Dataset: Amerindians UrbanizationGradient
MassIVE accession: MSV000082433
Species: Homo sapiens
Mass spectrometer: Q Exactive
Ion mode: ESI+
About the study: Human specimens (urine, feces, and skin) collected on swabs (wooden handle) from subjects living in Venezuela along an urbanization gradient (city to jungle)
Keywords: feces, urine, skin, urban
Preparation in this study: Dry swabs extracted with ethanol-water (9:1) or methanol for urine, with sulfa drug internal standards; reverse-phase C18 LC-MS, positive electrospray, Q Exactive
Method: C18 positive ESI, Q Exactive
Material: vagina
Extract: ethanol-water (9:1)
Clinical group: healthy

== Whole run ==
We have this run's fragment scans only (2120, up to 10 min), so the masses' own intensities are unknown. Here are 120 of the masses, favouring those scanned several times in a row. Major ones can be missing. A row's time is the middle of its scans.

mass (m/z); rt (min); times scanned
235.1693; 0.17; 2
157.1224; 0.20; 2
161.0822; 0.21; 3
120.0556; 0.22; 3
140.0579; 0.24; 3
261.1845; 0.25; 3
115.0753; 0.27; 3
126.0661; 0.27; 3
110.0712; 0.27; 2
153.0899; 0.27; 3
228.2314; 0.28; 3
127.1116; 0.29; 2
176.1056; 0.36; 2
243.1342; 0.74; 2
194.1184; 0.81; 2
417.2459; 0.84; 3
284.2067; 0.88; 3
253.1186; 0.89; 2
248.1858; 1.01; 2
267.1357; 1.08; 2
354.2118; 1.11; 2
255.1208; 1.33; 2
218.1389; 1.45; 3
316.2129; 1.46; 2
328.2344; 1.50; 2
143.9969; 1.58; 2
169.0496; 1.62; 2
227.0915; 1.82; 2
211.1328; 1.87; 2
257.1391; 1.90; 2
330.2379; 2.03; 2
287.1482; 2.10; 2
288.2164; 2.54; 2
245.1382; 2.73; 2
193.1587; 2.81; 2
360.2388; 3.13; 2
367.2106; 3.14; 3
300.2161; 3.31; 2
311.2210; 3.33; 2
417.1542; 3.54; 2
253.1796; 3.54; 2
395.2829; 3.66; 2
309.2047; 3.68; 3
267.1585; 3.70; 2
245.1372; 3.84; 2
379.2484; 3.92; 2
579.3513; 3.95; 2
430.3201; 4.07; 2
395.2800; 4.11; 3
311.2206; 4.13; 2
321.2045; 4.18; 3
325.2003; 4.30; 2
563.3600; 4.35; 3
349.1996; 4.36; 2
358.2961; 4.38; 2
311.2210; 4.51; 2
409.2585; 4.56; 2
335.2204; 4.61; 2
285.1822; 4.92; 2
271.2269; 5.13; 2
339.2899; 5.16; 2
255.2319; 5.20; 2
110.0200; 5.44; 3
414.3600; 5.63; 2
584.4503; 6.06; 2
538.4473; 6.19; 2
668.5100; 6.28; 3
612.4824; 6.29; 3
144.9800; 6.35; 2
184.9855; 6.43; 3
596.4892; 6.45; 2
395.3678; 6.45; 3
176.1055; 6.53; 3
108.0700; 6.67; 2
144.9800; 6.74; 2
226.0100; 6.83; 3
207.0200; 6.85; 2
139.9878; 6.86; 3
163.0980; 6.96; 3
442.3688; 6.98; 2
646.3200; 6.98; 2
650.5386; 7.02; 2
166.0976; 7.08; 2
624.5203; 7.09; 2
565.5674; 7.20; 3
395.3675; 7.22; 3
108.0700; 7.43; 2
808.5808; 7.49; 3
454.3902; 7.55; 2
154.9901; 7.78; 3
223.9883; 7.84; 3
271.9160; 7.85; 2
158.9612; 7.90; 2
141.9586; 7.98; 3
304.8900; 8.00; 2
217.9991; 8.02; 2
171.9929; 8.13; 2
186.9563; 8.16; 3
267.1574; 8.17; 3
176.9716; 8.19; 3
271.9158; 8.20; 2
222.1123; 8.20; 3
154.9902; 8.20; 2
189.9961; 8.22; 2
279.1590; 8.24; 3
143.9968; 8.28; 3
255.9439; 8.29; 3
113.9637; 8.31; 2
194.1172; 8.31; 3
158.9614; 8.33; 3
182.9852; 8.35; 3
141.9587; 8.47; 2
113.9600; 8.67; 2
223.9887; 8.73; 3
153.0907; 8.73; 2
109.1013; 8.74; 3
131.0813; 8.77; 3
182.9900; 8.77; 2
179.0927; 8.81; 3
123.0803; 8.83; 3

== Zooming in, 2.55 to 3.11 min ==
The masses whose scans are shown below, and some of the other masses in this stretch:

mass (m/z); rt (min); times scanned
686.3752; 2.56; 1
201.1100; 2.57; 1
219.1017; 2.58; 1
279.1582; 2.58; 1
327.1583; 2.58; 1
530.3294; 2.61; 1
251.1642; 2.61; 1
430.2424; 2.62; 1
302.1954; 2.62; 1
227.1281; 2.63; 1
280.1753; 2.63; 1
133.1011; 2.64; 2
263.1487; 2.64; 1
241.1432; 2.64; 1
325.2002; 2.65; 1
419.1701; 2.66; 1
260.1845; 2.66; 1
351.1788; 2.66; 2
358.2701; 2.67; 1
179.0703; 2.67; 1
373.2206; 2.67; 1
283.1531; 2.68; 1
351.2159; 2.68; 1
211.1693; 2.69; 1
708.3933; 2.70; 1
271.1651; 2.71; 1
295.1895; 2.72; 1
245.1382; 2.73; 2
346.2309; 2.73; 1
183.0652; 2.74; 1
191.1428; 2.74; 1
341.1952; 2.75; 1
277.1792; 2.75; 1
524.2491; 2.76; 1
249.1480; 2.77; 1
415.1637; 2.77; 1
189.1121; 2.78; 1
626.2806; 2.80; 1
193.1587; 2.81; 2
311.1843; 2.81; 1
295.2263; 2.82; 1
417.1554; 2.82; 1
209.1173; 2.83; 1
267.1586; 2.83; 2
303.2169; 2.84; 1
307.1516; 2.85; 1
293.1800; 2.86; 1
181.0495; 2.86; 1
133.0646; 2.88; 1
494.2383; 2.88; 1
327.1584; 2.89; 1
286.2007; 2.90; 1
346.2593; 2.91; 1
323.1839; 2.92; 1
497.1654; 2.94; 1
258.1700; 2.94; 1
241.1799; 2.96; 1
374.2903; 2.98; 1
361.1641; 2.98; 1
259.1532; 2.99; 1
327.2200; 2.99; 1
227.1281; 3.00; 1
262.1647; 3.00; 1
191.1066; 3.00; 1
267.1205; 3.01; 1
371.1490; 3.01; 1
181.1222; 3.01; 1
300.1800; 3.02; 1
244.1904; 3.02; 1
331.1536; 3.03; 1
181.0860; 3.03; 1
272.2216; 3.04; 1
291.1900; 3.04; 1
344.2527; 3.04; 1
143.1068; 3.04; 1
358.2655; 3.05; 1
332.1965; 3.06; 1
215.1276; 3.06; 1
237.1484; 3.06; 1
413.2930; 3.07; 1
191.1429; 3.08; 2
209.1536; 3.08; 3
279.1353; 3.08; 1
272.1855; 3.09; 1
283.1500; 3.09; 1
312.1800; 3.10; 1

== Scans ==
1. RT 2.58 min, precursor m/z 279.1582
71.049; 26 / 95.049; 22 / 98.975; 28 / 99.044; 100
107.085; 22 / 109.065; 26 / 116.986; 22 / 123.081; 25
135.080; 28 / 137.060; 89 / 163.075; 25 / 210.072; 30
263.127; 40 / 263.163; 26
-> Ion formula C16H23O4+; adduct and structure open. (p = 0.99).
Peak assignments:
- 263.127 C15H19O4+ loss of CH4
- 163.075 C10H11O2+ loss of C6H12O2
- 137.060 C8H9O2+ loss of C8H14O2
- 135.080 C9H11O+ loss of C7H12O3
- 123.081 C8H11O+ loss of C8H12O3
- 109.065 C7H9O+ loss of C9H14O3
- 107.085 C8H11+ loss of C8H12O4
- 99.044 C5H7O2+ loss of C11H16O2
- 95.049 C6H7O+ loss of C10H16O3
- 71.049 C4H7O+

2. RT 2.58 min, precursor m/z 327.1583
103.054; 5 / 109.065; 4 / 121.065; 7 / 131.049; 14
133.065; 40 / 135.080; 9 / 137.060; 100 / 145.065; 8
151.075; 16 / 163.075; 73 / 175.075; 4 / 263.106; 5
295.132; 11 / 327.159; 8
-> Ion formula C20H23O4+; adduct and structure open. (p = 1.00).
Peak assignments:
- 327.159 precursor
- 295.132 C19H19O3+ loss of CH4O
- 263.106 C18H15O2+
- 175.075 C11H11O2+ loss of C9H12O2
- 163.075 C10H11O2+ loss of C10H12O2
- 151.075 C9H11O2+ loss of C11H12O2
- 145.065 C10H9O+ loss of C10H14O3
- 137.060 C8H9O2+ loss of C12H14O2
- 135.080 C9H11O+ loss of C11H12O3
- 133.065 C9H9O+ loss of C11H14O3
- 131.049 C9H7O+ loss of C11H16O3
- 121.065 C8H9O+
- 103.054 C8H7+

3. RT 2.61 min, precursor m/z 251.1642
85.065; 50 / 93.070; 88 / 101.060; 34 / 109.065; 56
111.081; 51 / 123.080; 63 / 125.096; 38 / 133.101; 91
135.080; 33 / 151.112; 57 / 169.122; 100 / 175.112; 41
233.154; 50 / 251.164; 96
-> Ion formula C15H23O3+; adduct and structure open. (p = 1.00).
Peak assignments:
- 251.164 precursor
- 233.154 C15H21O2+ loss of H2O
- 175.112 C12H15O+ loss of C3H8O2
- 169.122 C10H17O2+ loss of C5H6O
- 151.112 C10H15O+ loss of C5H8O2
- 135.080 C9H11O+ loss of C6H12O2
- 125.096 C8H13O+ loss of C7H10O2
- 123.080 C8H11O+ loss of C7H12O2
- 111.081 C7H11O+ loss of C8H12O2
- 109.065 C7H9O+ loss of C8H14O2
- 101.060 C5H9O2+ loss of C10H14O
- 93.070 C7H9+ loss of C8H14O3
- 85.065 C5H9O+ loss of C10H14O2

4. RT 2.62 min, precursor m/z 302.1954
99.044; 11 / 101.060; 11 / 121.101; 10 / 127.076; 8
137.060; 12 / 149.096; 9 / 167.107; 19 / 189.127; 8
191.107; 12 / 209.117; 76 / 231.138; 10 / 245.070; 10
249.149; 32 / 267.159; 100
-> Likely formula C15H24O5 ([M+NH4]+, ion C15H28NO5+). (p = 0.98).
Peak assignments:
- 267.159 C15H23O4+ loss of H2O + NH3
- 249.149 C15H21O3+ loss of 2 H2O + NH3
- 231.138 C15H19O2+
- 209.117 C12H17O3+
- 191.107 C12H15O2+
- 189.127 C13H17O+
- 167.107 C10H15O2+ loss of C5H13NO3
- 149.096 C10H13O+
- 137.060 C8H9O2+
- 127.076 C7H11O2+ loss of C8H17NO3
- 101.060 C5H9O2+
- 99.044 C5H7O2+

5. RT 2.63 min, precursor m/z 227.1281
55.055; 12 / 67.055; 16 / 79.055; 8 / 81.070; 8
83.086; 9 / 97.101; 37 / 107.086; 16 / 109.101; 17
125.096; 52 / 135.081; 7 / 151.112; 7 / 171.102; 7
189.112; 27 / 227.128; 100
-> Ion formula C12H19O4+; adduct and structure open. (p = 1.00).
Peak assignments:
- 227.128 precursor
- 189.112 C9H17O4+ loss of C3H2
- 171.102 C9H15O3+ loss of C3H4O
- 151.112 C10H15O+ loss of C2H4O3
- 135.081 C9H11O+ loss of C3H8O3
- 125.096 C8H13O+ loss of C4H6O3
- 109.101 C8H13+ loss of C4H6O4
- 107.086 C8H11+ loss of C4H8O4
- 97.101 C7H13+ loss of C5H6O4
- 83.086 C6H11+ loss of C6H8O4
- 81.070 C6H9+ loss of C6H10O4
- 79.055 C6H7+ loss of C6H12O4
- 67.055 C5H7+ loss of C7H12O4
- 55.055 C4H7+ loss of C8H12O4

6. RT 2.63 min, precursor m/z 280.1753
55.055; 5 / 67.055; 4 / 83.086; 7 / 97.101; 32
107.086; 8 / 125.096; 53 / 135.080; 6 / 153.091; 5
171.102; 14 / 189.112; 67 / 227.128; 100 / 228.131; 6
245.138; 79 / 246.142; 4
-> Likely formula C12H22O6 ([M+NH4]+, ion C12H26NO6+). (p = 1.00).
Peak assignments:
- 245.138 C12H21O5+ loss of H2O + NH3
- 227.128 C12H19O4+ loss of 2 H2O + NH3
- 189.112 C9H17O4+ loss of C3H9NO2
- 171.102 C9H15O3+
- 153.091 C9H13O2+
- 135.080 C9H11O+
- 125.096 C8H13O+
- 107.086 C8H11+
- 97.101 C7H13+ loss of C5H13NO6
- 83.086 C6H11+ loss of C6H15NO6
- 67.055 C5H7+
- 55.055 C4H7+

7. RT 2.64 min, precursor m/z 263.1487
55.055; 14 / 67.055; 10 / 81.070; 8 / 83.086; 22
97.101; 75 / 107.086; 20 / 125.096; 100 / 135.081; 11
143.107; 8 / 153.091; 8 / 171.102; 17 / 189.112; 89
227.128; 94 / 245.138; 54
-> Appears at about the same time as scan 6, and together they fit one molecule, C12H22O6, as [M+NH4]+ there and [M+H]+ here. C12H22O6, [M+H]+: MG 9:1;O2 or an isomer (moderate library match). Compound class: monoacylglycerol.
Peak assignments:
- 245.138 C12H21O5+ loss of H2O
- 227.128 C12H19O4+ loss of 2 H2O
- 189.112 C9H17O4+ loss of C3H6O2
- 171.102 C9H15O3+ loss of C3H8O3
- 153.091 C9H13O2+
- 143.107 C8H15O2+ loss of C4H8O4
- 135.081 C9H11O+
- 125.096 C8H13O+ loss of C4H10O5
- 107.086 C8H11+
- 97.101 C7H13+ loss of C5H10O6
- 83.086 C6H11+ loss of C6H12O6
- 81.070 C6H9+ loss of C6H14O6
- 67.055 C5H7+ loss of C7H16O6
- 55.055 C4H7+

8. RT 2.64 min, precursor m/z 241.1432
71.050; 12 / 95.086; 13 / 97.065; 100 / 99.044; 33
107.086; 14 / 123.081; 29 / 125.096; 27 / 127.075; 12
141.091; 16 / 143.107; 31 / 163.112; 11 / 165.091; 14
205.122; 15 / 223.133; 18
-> Ion formula C13H21O4+; adduct and structure open. (p = 0.95).
Peak assignments:
- 223.133 C13H19O3+ loss of H2O
- 205.122 C13H17O2+ loss of 2 H2O
- 165.091 C10H13O2+ loss of C3H8O2
- 163.112 C11H15O+ loss of C2H6O3
- 143.107 C8H15O2+ loss of C5H6O2
- 141.091 C8H13O2+ loss of C5H8O2
- 127.075 C7H11O2+ loss of C6H10O2
- 125.096 C8H13O+ loss of C5H8O3
- 123.081 C8H11O+ loss of C5H10O3
- 107.086 C8H11+ loss of C5H10O4
- 99.044 C5H7O2+ loss of C8H14O2
- 97.065 C6H9O+ loss of C7H12O3
- 95.086 C7H11+ loss of C6H10O4
- 71.050 C4H7O+ loss of C9H14O3

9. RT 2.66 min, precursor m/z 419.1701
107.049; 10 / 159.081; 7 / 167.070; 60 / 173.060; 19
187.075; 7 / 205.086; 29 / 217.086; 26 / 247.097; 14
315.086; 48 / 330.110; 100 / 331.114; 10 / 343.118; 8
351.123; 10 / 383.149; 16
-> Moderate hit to syringaresinol, COc1cc(C2OCC3C(c4cc(OC)c(O)c(OC)c4)OCC23)cc(OC)c1O; C22H26O8 as [M+H]+. The formula is firmer than the structure. Class: Furanoid lignans.
Peak assignments:
- 351.123 C21H19O5+
- 343.118 C19H19O6+ loss of C3H8O2
- 330.110 C18H18O6+•
- 315.086 C17H15O6+ loss of C5H12O2
- 247.097 C14H15O4+ loss of C8H12O4
- 217.086 C13H13O3+
- 205.086 C12H13O3+
- 187.075 C12H11O2+
- 173.060 C11H9O2+
- 167.070 C9H11O3+
- 107.049 C7H7O+

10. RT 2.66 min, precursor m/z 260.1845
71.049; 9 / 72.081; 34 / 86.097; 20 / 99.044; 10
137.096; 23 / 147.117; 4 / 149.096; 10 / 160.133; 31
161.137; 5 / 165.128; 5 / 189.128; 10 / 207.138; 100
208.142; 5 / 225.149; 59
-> Ion formula C13H26NO4+; adduct and structure open. (p = 1.00).
Peak assignments:
- 225.149 C13H21O3+ loss of H2O + NH3
- 207.138 C13H19O2+ loss of 2 H2O + NH3
- 189.128 C13H17O+
- 165.128 C11H17O+
- 160.133 C8H18NO2+ loss of C5H8O2
- 149.096 C10H13O+
- 137.096 C9H13O+
- 99.044 C5H7O2+ loss of C8H19NO2
- 71.049 C4H7O+ loss of C9H19NO3

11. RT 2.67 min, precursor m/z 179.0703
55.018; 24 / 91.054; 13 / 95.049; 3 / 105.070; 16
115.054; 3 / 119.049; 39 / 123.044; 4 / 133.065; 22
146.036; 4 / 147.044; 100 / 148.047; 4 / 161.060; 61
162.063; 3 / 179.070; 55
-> Putatively Coniferyl aldehyde (C10H10O3, [M+H]+): COc1cc(C=CC=O)ccc1O Regioisomers cannot be ruled out by MS2. Class: Benzenoids / Phenols.
Peak assignments:
- 179.070 precursor
- 161.060 C10H9O2+ loss of H2O
- 147.044 C9H7O2+ coumaroyl acylium
- 133.065 C9H9O+ loss of CH2O2
- 123.044 C7H7O2+ (piece *c1ccc(O)c(OC)c1)
- 119.049 C8H7O+ loss of C2H4O2
- 115.054 C9H7+ loss of CH2O2 + H2O
- 105.070 C8H9+ loss of C2H2O3
- 95.049 C6H7O+ loss of C4H4O2
- 91.054 C7H7+ benzyl/tropylium
- 55.018 C3H3O+ loss of C7H8O2

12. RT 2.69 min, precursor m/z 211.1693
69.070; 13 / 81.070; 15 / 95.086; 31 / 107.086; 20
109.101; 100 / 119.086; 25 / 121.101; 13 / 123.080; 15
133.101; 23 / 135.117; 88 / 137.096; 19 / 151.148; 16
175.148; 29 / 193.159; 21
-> Ion formula C13H23O2+; adduct and structure open. (p = 1.00).
Peak assignments:
- 193.159 C13H21O+ loss of H2O
- 175.148 C13H19+ loss of 2 H2O
- 151.148 C11H19+ loss of C2H4O2
- 137.096 C9H13O+ loss of C4H10O
- 135.117 C10H15+ loss of C3H8O2
- 123.080 C8H11O+ loss of C5H12O
- 109.101 C8H13+ loss of C5H10O2
- 107.086 C8H11+ loss of C5H12O2
- 95.086 C7H11+ loss of C6H12O2
- 81.070 C6H9+ loss of C7H14O2
- 69.070 C5H9+ loss of C8H14O2

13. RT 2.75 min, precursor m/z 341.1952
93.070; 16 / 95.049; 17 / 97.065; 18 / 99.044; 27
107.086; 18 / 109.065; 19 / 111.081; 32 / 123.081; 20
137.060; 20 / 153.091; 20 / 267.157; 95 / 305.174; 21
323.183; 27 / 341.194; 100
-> Ion formula C18H29O6+; adduct and structure open. This scan alone may not settle the call. (p = 0.96).
Peak assignments:
- 341.194 precursor
- 305.174 C18H25O4+ loss of 2 H2O
- 153.091 C9H13O2+ loss of C9H16O4
- 137.060 C8H9O2+
- 123.081 C8H11O+
- 111.081 C7H11O+
- 109.065 C7H9O+
- 107.086 C8H11+
- 99.044 C5H7O2+
- 97.065 C6H9O+
- 95.049 C6H7O+
- 93.070 C7H9+

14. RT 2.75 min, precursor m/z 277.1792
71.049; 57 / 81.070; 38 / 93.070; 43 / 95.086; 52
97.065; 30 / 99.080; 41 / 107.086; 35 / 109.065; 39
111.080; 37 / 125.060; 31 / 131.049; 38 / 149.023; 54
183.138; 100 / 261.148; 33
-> Formula candidates: C17H25O3+, score 0.77. Under C17H25O3+: assigned product ions: 261.148 C16H21O3+, 183.138 C11H19O2+, 149.023 C8H5O3+, 131.049 C9H7O+, 125.060 C7H9O2+, 111.080 C7H11O+, 109.065 C7H9O+, 107.086 C8H11+, 99.080 C6H11O+, 97.065 C6H9O+, 95.086 C7H11+, 93.070 C7H9+, 81.070 C6H9+, 71.049 C4H7O+. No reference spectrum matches. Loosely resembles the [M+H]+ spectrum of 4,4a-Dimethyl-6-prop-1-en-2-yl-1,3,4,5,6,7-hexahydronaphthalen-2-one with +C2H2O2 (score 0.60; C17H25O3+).

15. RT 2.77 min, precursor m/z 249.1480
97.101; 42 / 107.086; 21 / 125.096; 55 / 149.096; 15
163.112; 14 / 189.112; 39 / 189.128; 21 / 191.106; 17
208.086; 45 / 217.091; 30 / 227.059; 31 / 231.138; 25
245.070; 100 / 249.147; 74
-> Ion formula C15H21O3+; adduct and structure open. (p = 0.95).
Peak assignments:
- 249.147 precursor
- 231.138 C15H19O2+ loss of H2O
- 191.106 C12H15O2+ loss of C3H6O
- 189.128 C13H17O+ loss of C2H4O2
- 163.112 C11H15O+ loss of C4H6O2
- 149.096 C10H13O+ loss of C5H8O2
- 125.096 C8H13O+ loss of C7H8O2
- 107.086 C8H11+ loss of C7H10O3
- 97.101 C7H13+ loss of C8H8O3

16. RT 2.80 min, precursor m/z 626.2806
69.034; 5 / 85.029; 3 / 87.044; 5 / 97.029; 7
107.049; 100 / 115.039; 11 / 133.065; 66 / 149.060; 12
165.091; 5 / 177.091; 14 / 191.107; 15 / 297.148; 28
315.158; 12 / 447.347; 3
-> Likely formula C30H40O13 ([M+NH4]+, ion C30H44NO13+). (p = 1.00). Likely class: Diarylheptanoids.
Peak assignments:
- 315.158 C19H23O4+
- 297.148 C19H21O3+
- 191.107 C12H15O2+
- 177.091 C11H13O2+
- 165.091 C10H13O2+
- 149.060 C9H9O2+
- 133.065 C9H9O+
- 115.039 C5H7O3+
- 107.049 C7H7O+
- 97.029 C5H5O2+
- 87.044 C4H7O2+
- 69.034 C4H5O+
Structure candidates for C30H40O13 [M+NH4]+, most likely first:
- O=C(CCc1ccc(O)cc1)CC(CCc1ccc(O)cc1)OC1OC(CO)C(O)C(O)C1OC1OCC(O)(CO)C1O, p=5%
- O=C(CCc1ccc(O)cc1)CC(CCc1ccc(O)cc1)OC1OC(COC2OC(CO)C(O)C2O)C(O)C(O)C1O, p=4%
- O=C(CCc1ccc(O)cc1)CC(CCc1ccc(O)cc1)OC1OC(COC2OCC(O)(CO)C2O)C(O)C(O)C1O, p=4%
- O=C(CCc1ccc(O)cc1)CC(CCc1ccc(O)cc1)OC1OCC(O)C(OC2OC(CO)C(O)C(O)C2O)C1O, p=3%
- none of these, p=84%

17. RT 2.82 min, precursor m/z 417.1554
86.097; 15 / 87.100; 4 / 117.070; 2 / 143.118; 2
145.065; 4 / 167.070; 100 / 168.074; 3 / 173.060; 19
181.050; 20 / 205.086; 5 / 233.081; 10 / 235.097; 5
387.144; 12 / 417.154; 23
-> Losses from the precursor: CH2O to 387.144. Fragments with one fitting formula: 86.097 C5H12N+. Formula candidates: C23H21N4O4+, score 0.28. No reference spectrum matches.

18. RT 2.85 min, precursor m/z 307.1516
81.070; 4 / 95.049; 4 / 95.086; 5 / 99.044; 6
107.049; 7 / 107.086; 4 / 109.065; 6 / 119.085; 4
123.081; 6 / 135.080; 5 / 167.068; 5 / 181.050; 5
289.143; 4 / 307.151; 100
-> Likely formula C15H24O5 ([M+Na]+, ion C15H24NaO5+). (p = 0.83).
Peak assignments:
- 307.151 precursor
- 181.050 C9H9O4+
- 167.068 C7H12NaO3+ loss of C8H12O2
- 135.080 C9H11O+ loss of C6H13NaO4
- 123.081 C8H11O+ loss of C7H13NaO4
- 119.085 C9H11+ loss of C6H13NaO5
- 109.065 C7H9O+ loss of C8H15NaO4
- 107.086 C8H11+
- 107.049 C7H7O+
- 99.044 C5H7O2+
- 95.086 C7H11+
- 95.049 C6H7O+
- 81.070 C6H9+

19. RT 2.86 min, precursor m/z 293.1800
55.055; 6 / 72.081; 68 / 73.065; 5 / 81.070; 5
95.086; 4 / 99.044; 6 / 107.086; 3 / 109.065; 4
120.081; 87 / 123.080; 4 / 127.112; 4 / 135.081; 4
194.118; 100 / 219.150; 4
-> Fragments with one fitting formula: 120.081 C8H10N+, 72.081 C4H10N+, 55.055 C4H7+. Possible markers: 120.081 (phenylalanine immonium). No formula scored well. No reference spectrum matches.

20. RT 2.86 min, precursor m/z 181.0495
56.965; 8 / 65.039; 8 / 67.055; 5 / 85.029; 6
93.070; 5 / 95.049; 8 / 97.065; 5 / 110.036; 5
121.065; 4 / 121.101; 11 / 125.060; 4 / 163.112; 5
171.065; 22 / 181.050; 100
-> [M+H-H2O]+ of C9H10O5; best candidate, uncertain: Syringic acid, COc1cc(C(=O)O)cc(OC)c1O. (p = 0.56).
Peak assignments:
- 181.050 precursor
- 125.060 C7H9O2+ loss of C2O2
- 110.036 C6H6O2+•
- 97.065 C6H9O+ loss of C3O3
- 95.049 C6H7O+ loss of C3H2O3
- 93.070 C7H9+ loss of C2O4
- 85.029 C4H5O2+ loss of C5H4O2
- 67.055 C5H7+ loss of C4H2O4
- 65.039 C5H5+ loss of C4H4O4
Structure candidates for C9H10O5 [M+H-H2O]+, most likely first:
- Syringic acid, COc1cc(C(=O)O)cc(OC)c1O, p=56%
- 3-Hydroxy-4,5-dimethoxybenzoic acid, COc1cc(C(=O)O)cc(O)c1OC, p=5%
- none of these, p=39%

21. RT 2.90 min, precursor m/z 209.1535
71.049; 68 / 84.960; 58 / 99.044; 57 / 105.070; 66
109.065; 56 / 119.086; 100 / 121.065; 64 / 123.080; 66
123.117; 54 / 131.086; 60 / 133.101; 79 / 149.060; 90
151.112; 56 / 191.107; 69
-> Likely formula C13H20O2 ([M+H]+, ion C13H21O2+). (p = 0.75).
Peak assignments:
- 151.112 C10H15O+ loss of C3H6O
- 131.086 C10H11+
- 123.117 C9H15+ loss of C4H6O2
- 123.080 C8H11O+ loss of C5H10O
- 121.065 C8H9O+ loss of C5H12O
- 119.086 C9H11+ loss of C4H10O2
- 109.065 C7H9O+ loss of C6H12O
- 105.070 C8H9+ loss of C5H12O2
- 99.044 C5H7O2+ loss of C8H14
- 71.049 C4H7O+ loss of C9H14O
Structure candidates for C13H20O2 [M+H]+, most likely first:
- CC(=O)C=CC12OC1(C)CCCC2(C)C, p=4%
- CC(=O)C=CC1C(C)=CC(O)CC1(C)C, p=4%
- CC(=O)C=CC1C(C)=CCC(O)C1(C)C, p=4%
- none of these, p=88%

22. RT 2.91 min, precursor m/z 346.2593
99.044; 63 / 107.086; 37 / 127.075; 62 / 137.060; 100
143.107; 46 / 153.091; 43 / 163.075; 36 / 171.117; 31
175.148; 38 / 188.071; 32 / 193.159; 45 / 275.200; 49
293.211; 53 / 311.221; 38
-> Likely formula C18H32O5 ([M+NH4]+, ion C18H36NO5+). (p = 0.88).
Peak assignments:
- 311.221 C18H31O4+ loss of H2O + NH3
- 293.211 C18H29O3+ loss of 2 H2O + NH3
- 275.200 C18H27O2+
- 175.148 C13H19+
- 171.117 C13H15+
- 163.075 C10H11O2+
- 153.091 C9H13O2+
- 143.107 C8H15O2+
- 137.060 C8H9O2+
- 127.075 C7H11O2+
- 107.086 C8H11+
- 99.044 C5H7O2+

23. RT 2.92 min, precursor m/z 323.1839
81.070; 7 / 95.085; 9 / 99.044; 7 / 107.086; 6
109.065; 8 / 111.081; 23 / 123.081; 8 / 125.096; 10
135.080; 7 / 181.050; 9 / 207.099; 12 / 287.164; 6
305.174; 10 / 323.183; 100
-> Losses from the precursor: H2O to 305.174, 2 H2O to 287.164. Fragments with one fitting formula: 109.065 C7H9O+, 107.086 C8H11+, 99.044 C5H7O2+, 95.085 C7H11+, 81.070 C6H9+. No formula scored well. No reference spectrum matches.

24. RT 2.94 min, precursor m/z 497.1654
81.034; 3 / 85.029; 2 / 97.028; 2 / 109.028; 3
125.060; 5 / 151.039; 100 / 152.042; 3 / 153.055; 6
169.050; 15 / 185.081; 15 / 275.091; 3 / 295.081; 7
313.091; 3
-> [M+H]+ of C23H28O12; a weak lead is COc1cc(C(=O)OCC2OC(Oc3cc(OC)c(OC)c(OC)c3)C(O)C(O)C2O)ccc1O or something close to it. (p = 0.53). Likely class: Tannins.
Peak assignments:
- 295.081 C14H15O7+
- 185.081 C9H13O4+
- 169.050 C8H9O4+
- 153.055 C8H9O3+
- 151.039 C8H7O3+
- 125.060 C7H9O2+

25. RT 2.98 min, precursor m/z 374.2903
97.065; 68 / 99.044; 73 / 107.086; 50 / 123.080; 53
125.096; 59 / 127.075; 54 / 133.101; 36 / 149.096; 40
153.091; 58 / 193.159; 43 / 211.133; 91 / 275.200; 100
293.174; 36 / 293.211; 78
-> Formula candidates: C20H40NO5+, score 0.53. Under C20H40NO5+: fragments: 293.211 C18H29O3+, 275.200 C18H27O2+, 193.159 C13H21O+, 153.091 C9H13O2+, 149.096 C10H13O+, 127.075 C7H11O2+, 125.096 C8H13O+, 123.080 C8H11O+, 107.086 C8H11+, 99.044 C5H7O2+, 97.065 C6H9O+. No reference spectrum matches.

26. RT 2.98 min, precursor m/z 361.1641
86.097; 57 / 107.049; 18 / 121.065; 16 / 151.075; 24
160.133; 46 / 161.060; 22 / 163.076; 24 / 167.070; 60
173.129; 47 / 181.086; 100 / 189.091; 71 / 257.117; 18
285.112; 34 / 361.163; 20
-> The ion at 181.086 would be the monomer if this is a proton-bound dimer. Fragments with one fitting formula: 173.129 C8H17N2O2+, 160.133 C8H18NO2+, 86.097 C5H12N+. Possible markers: 86.097 (leucine or isoleucine immonium). Formula candidates: C12H29N2O8S+, score 0.45. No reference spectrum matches.

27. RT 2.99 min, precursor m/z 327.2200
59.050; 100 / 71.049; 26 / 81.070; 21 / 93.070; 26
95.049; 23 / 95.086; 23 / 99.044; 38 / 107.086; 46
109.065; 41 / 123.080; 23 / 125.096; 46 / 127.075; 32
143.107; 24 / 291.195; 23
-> Fragments with one fitting formula: 107.086 C8H11+, 95.086 C7H11+, 93.070 C7H9+, 81.070 C6H9+, 71.049 C4H7O+, 59.050 C3H7O+. No formula scored well. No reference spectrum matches.

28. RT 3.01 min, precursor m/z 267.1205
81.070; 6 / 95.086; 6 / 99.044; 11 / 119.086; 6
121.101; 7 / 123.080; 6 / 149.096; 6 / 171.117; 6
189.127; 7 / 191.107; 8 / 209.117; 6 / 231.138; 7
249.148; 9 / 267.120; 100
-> Likely formula C12H20O5 ([M+Na]+, ion C12H20NaO5+). (p = 0.86).
Peak assignments:
- 267.120 precursor
- 209.117 C12H17O3+
- 191.107 C12H15O2+
- 149.096 C10H13O+
- 123.080 C8H11O+ loss of C4H9NaO4
- 119.086 C9H11+
- 99.044 C5H7O2+ loss of C7H13NaO3
- 95.086 C7H11+ loss of C5H9NaO5
- 81.070 C6H9+ loss of C6H11NaO5

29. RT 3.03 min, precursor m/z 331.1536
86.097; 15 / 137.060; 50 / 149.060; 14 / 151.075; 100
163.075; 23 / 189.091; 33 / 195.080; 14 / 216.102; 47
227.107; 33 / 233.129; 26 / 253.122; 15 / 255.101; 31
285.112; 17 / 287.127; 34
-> Losses from the precursor: C2H6O to 285.112. Fragments with one fitting formula: 86.097 C5H12N+. Possible markers: 86.097 (leucine or isoleucine immonium). No formula scored well. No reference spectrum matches.

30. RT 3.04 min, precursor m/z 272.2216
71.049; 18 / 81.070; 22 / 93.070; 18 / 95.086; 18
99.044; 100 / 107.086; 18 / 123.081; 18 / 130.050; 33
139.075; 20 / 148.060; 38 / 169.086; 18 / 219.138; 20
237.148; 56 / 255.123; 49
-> Best ion formula, uncertain: C15H30NO3+. (p = 0.56).
Peak assignments:
- 139.075 C8H11O2+
- 123.081 C8H11O+
- 107.086 C8H11+
- 99.044 C5H7O2+ loss of C10H23NO
- 95.086 C7H11+ loss of C8H19NO3
- 93.070 C7H9+
- 81.070 C6H9+ loss of C9H21NO3
- 71.049 C4H7O+

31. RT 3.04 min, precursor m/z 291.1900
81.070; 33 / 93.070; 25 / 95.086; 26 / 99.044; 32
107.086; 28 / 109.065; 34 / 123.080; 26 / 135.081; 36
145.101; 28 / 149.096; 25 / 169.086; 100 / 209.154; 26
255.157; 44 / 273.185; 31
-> Best ion formula, uncertain: C13H27N2O5+. This ion alone may not settle the call. (p = 0.73).
Peak assignments:
- 149.096 C10H13O+
- 145.101 C11H13+
- 135.081 C9H11O+
- 123.080 C8H11O+
- 109.065 C7H9O+
- 107.086 C8H11+
- 99.044 C5H7O2+ loss of C8H20N2O3
- 95.086 C7H11+ loss of C6H16N2O5
- 93.070 C7H9+
- 81.070 C6H9+

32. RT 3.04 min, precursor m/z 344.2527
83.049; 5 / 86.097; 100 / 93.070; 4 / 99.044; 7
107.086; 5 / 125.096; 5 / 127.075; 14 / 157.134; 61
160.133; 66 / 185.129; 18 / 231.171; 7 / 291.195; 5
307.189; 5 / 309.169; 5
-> Likely formula C17H33N3O4 ([M+H]+, ion C17H34N3O4+). (p = 0.94). Likely class: Polypeptides.
Peak assignments:
- 231.171 C11H23N2O3+ loss of C6H11NO
- 185.129 C9H17N2O2+ loss of C8H17NO2
- 160.133 C8H18NO2+ loss of C9H16N2O2
- 157.134 C8H17N2O+ loss of C9H17NO3
- 127.075 C7H11O2+
- 125.096 C8H13O+
- 107.086 C8H11+
- 99.044 C5H7O2+
- 93.070 C7H9+
- 86.097 C5H12N+
- 83.049 C5H7O+

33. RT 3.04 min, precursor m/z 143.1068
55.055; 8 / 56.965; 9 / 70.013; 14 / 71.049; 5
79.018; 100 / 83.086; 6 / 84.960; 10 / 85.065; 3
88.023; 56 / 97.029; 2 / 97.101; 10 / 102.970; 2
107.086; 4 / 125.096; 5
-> Likely formula C8H14O2 ([M+H]+, ion C8H15O2+). Much of the strong signal is not assigned to this ion.

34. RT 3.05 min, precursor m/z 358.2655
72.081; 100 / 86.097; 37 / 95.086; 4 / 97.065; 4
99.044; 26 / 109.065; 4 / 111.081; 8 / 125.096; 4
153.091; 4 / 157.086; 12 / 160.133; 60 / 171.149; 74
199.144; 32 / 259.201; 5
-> Fragments with one fitting formula: 157.086 C8H13O3+, 111.081 C7H11O+, 86.097 C5H12N+, 72.081 C4H10N+. Possible markers: 86.097 (leucine or isoleucine immonium). No formula scored well. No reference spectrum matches.

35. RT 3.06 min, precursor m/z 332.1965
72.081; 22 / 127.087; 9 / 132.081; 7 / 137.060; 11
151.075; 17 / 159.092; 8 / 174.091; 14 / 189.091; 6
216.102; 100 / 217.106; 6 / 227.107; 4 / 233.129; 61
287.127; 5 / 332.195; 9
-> Likely formula C18H25N3O3 ([M+H]+, ion C18H26N3O3+). (p = 0.91). Likely class: Carboxylic acids and derivatives.
Peak assignments:
- 332.195 precursor
- 233.129 C13H17N2O2+ loss of C5H9NO
- 227.107 C15H15O2+ loss of C3H11N3O
- 216.102 C13H14NO2+ loss of C5H12N2O
- 189.091 C12H13O2+ loss of C6H13N3O
- 174.091 C11H12NO+ loss of C7H14N2O2
- 159.092 C10H11N2+ loss of C8H15NO3
- 151.075 C9H11O2+ loss of C9H15N3O
- 137.060 C8H9O2+ loss of C10H17N3O
- 132.081 C9H10N+
- 127.087 C6H11N2O+
- 72.081 C4H10N+
Structure candidates for C18H25N3O3 [M+H]+, most likely first:
- CCOC(=O)C(Cc1c[nH]c2ccccc12)NC(=O)C(N)C(C)C (in silico), p=22%
- none of these, p=78%

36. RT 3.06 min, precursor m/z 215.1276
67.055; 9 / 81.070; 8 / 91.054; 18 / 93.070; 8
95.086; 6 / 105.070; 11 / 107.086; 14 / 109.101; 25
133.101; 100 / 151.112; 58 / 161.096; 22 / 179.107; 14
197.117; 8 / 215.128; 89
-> Tentatively the lipid FA 11:2;O2 (C11H18O4, [M+H]+). (p = 0.60).
Peak assignments:
- 215.128 precursor
- 197.117 C11H17O3+ loss of H2O
- 179.107 C11H15O2+ loss of 2 H2O
- 161.096 C11H13O+ loss of 3 H2O
- 151.112 C10H15O+ loss of CH2O2 + H2O
- 109.101 C8H13+ loss of C3H6O4
- 107.086 C8H11+ loss of C3H8O4
- 105.070 C8H9+
- 95.086 C7H11+ loss of C4H8O4
- 93.070 C7H9+ loss of C4H10O4
- 91.054 C7H7+
- 81.070 C6H9+ loss of C5H10O4
- 67.055 C5H7+ loss of C6H12O4

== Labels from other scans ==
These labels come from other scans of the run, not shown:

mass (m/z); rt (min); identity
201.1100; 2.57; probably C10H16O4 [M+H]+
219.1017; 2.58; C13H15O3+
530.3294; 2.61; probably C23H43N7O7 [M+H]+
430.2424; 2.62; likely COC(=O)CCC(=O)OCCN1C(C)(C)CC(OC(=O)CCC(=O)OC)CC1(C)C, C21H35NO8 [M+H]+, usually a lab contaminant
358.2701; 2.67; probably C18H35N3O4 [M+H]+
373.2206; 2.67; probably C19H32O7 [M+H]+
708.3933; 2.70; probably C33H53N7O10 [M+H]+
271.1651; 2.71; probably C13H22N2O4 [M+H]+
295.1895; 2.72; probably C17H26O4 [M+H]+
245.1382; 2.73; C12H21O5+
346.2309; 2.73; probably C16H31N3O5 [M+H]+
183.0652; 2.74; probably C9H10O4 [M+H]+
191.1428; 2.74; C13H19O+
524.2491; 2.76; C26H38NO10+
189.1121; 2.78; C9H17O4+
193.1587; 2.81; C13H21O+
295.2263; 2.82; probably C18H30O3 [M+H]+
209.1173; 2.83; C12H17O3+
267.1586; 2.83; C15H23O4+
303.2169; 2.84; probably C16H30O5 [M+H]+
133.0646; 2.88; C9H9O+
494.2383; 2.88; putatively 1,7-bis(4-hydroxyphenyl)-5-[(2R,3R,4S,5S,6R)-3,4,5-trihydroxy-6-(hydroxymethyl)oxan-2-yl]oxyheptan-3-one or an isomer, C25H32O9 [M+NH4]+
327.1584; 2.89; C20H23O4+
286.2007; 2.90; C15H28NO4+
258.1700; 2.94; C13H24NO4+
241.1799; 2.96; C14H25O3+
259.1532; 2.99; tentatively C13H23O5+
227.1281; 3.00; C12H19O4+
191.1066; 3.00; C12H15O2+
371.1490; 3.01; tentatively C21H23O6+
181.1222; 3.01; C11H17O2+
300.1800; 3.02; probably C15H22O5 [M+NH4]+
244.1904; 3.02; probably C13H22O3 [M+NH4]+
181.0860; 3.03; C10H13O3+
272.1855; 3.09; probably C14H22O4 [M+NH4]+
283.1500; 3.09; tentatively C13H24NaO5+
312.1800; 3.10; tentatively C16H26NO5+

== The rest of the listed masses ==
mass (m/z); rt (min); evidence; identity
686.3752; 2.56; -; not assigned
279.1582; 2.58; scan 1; C16H23O4+
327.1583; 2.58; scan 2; C20H23O4+
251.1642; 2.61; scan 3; C15H23O3+
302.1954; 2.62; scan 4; probably C15H24O5 [M+NH4]+
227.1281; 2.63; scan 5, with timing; probably [M+H-2H2O]+ of the molecule that gives 263.1487 (tentatively MG 9:1;O2 or an isomer)
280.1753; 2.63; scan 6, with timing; probably [M+NH4]+ of the molecule that gives 263.1487 (tentatively MG 9:1;O2 or an isomer)
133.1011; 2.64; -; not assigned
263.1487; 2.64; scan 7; tentatively MG 9:1;O2 or an isomer, C12H22O6 [M+H]+
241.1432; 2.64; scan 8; C13H21O4+
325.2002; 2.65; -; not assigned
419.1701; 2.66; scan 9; tentatively syringaresinol or an isomer, C22H26O8 [M+H]+
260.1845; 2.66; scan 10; C13H26NO4+
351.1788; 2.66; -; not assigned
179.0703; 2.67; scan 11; putatively Coniferyl aldehyde, C10H10O3 [M+H]+
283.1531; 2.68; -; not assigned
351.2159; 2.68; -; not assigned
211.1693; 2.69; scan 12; C13H23O2+
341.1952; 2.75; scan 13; probably C18H29O6+
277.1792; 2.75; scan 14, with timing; probably [M+H-H2O]+ of the molecule that gives 295.1895 (C17H26O4)
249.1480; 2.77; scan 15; C15H21O3+
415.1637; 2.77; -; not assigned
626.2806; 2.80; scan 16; probably C30H40O13 [M+NH4]+
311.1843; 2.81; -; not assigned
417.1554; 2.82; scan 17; not assigned
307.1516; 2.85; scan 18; probably C15H24O5 [M+Na]+
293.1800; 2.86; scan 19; not assigned
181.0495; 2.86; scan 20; tentatively Syringic acid, C9H10O5 [M+H-H2O]+
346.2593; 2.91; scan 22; probably C18H32O5 [M+NH4]+
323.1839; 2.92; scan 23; not assigned
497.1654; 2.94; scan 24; tentatively COc1cc(C(=O)OCC2OC(Oc3cc(OC)c(OC)c(OC)c3)C(O)C(O)C2O)ccc1O or an isomer, C23H28O12 [M+H]+
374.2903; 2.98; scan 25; not assigned
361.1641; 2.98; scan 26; not assigned
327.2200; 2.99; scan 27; not assigned
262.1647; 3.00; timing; probably [M+NH4]+ of the molecule that gives 267.1205 (C12H20O5)
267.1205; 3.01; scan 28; probably C12H20O5 [M+Na]+
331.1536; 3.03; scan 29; not assigned
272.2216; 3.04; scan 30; tentatively C15H30NO3+
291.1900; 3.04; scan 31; tentatively C13H27N2O5+
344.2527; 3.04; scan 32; probably C17H33N3O4 [M+H]+
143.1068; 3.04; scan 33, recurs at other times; probably C8H14O2 [M+H]+ (the spectrum may be mixed) (perhaps background, or a peak's tail)
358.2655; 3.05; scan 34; not assigned
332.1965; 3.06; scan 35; probably C18H25N3O3 [M+H]+
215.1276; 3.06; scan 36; tentatively FA 11:2;O2, C11H18O4 [M+H]+
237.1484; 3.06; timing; probably [M+H-H2O]+ of the molecule that gives 272.1855 (C14H22O4)
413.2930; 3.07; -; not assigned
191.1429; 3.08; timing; probably [M+H-2H2O]+ of the molecule that gives 244.1904 (C13H22O3)
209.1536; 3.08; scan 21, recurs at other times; probably C13H20O2 [M+H]+ (perhaps background, or a peak's tail)
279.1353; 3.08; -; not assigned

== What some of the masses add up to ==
- At 2.64 min, 3 masses probably come from one molecule, tentatively MG 9:1;O2 or an isomer (C12H22O6): 263.1487 [M+H]+, 280.1753 [M+NH4]+ and 227.1281 [M+H-2H2O]+.
- At 2.72 min, 2 masses probably come from one molecule, C17H26O4: 295.1895 [M+H]+ and 277.1792 [M+H-H2O]+.
- At 3.01 min, 2 masses probably come from one molecule, C12H20O5: 267.1205 [M+Na]+ and 262.1647 [M+NH4]+.
- At 3.02 min, 2 masses probably come from one molecule, C13H22O3: 244.1904 [M+NH4]+ and 191.1429 [M+H-2H2O]+.
- At 3.09 min, 2 masses probably come from one molecule, C14H22O4: 272.1855 [M+NH4]+ and 237.1484 [M+H-H2O]+.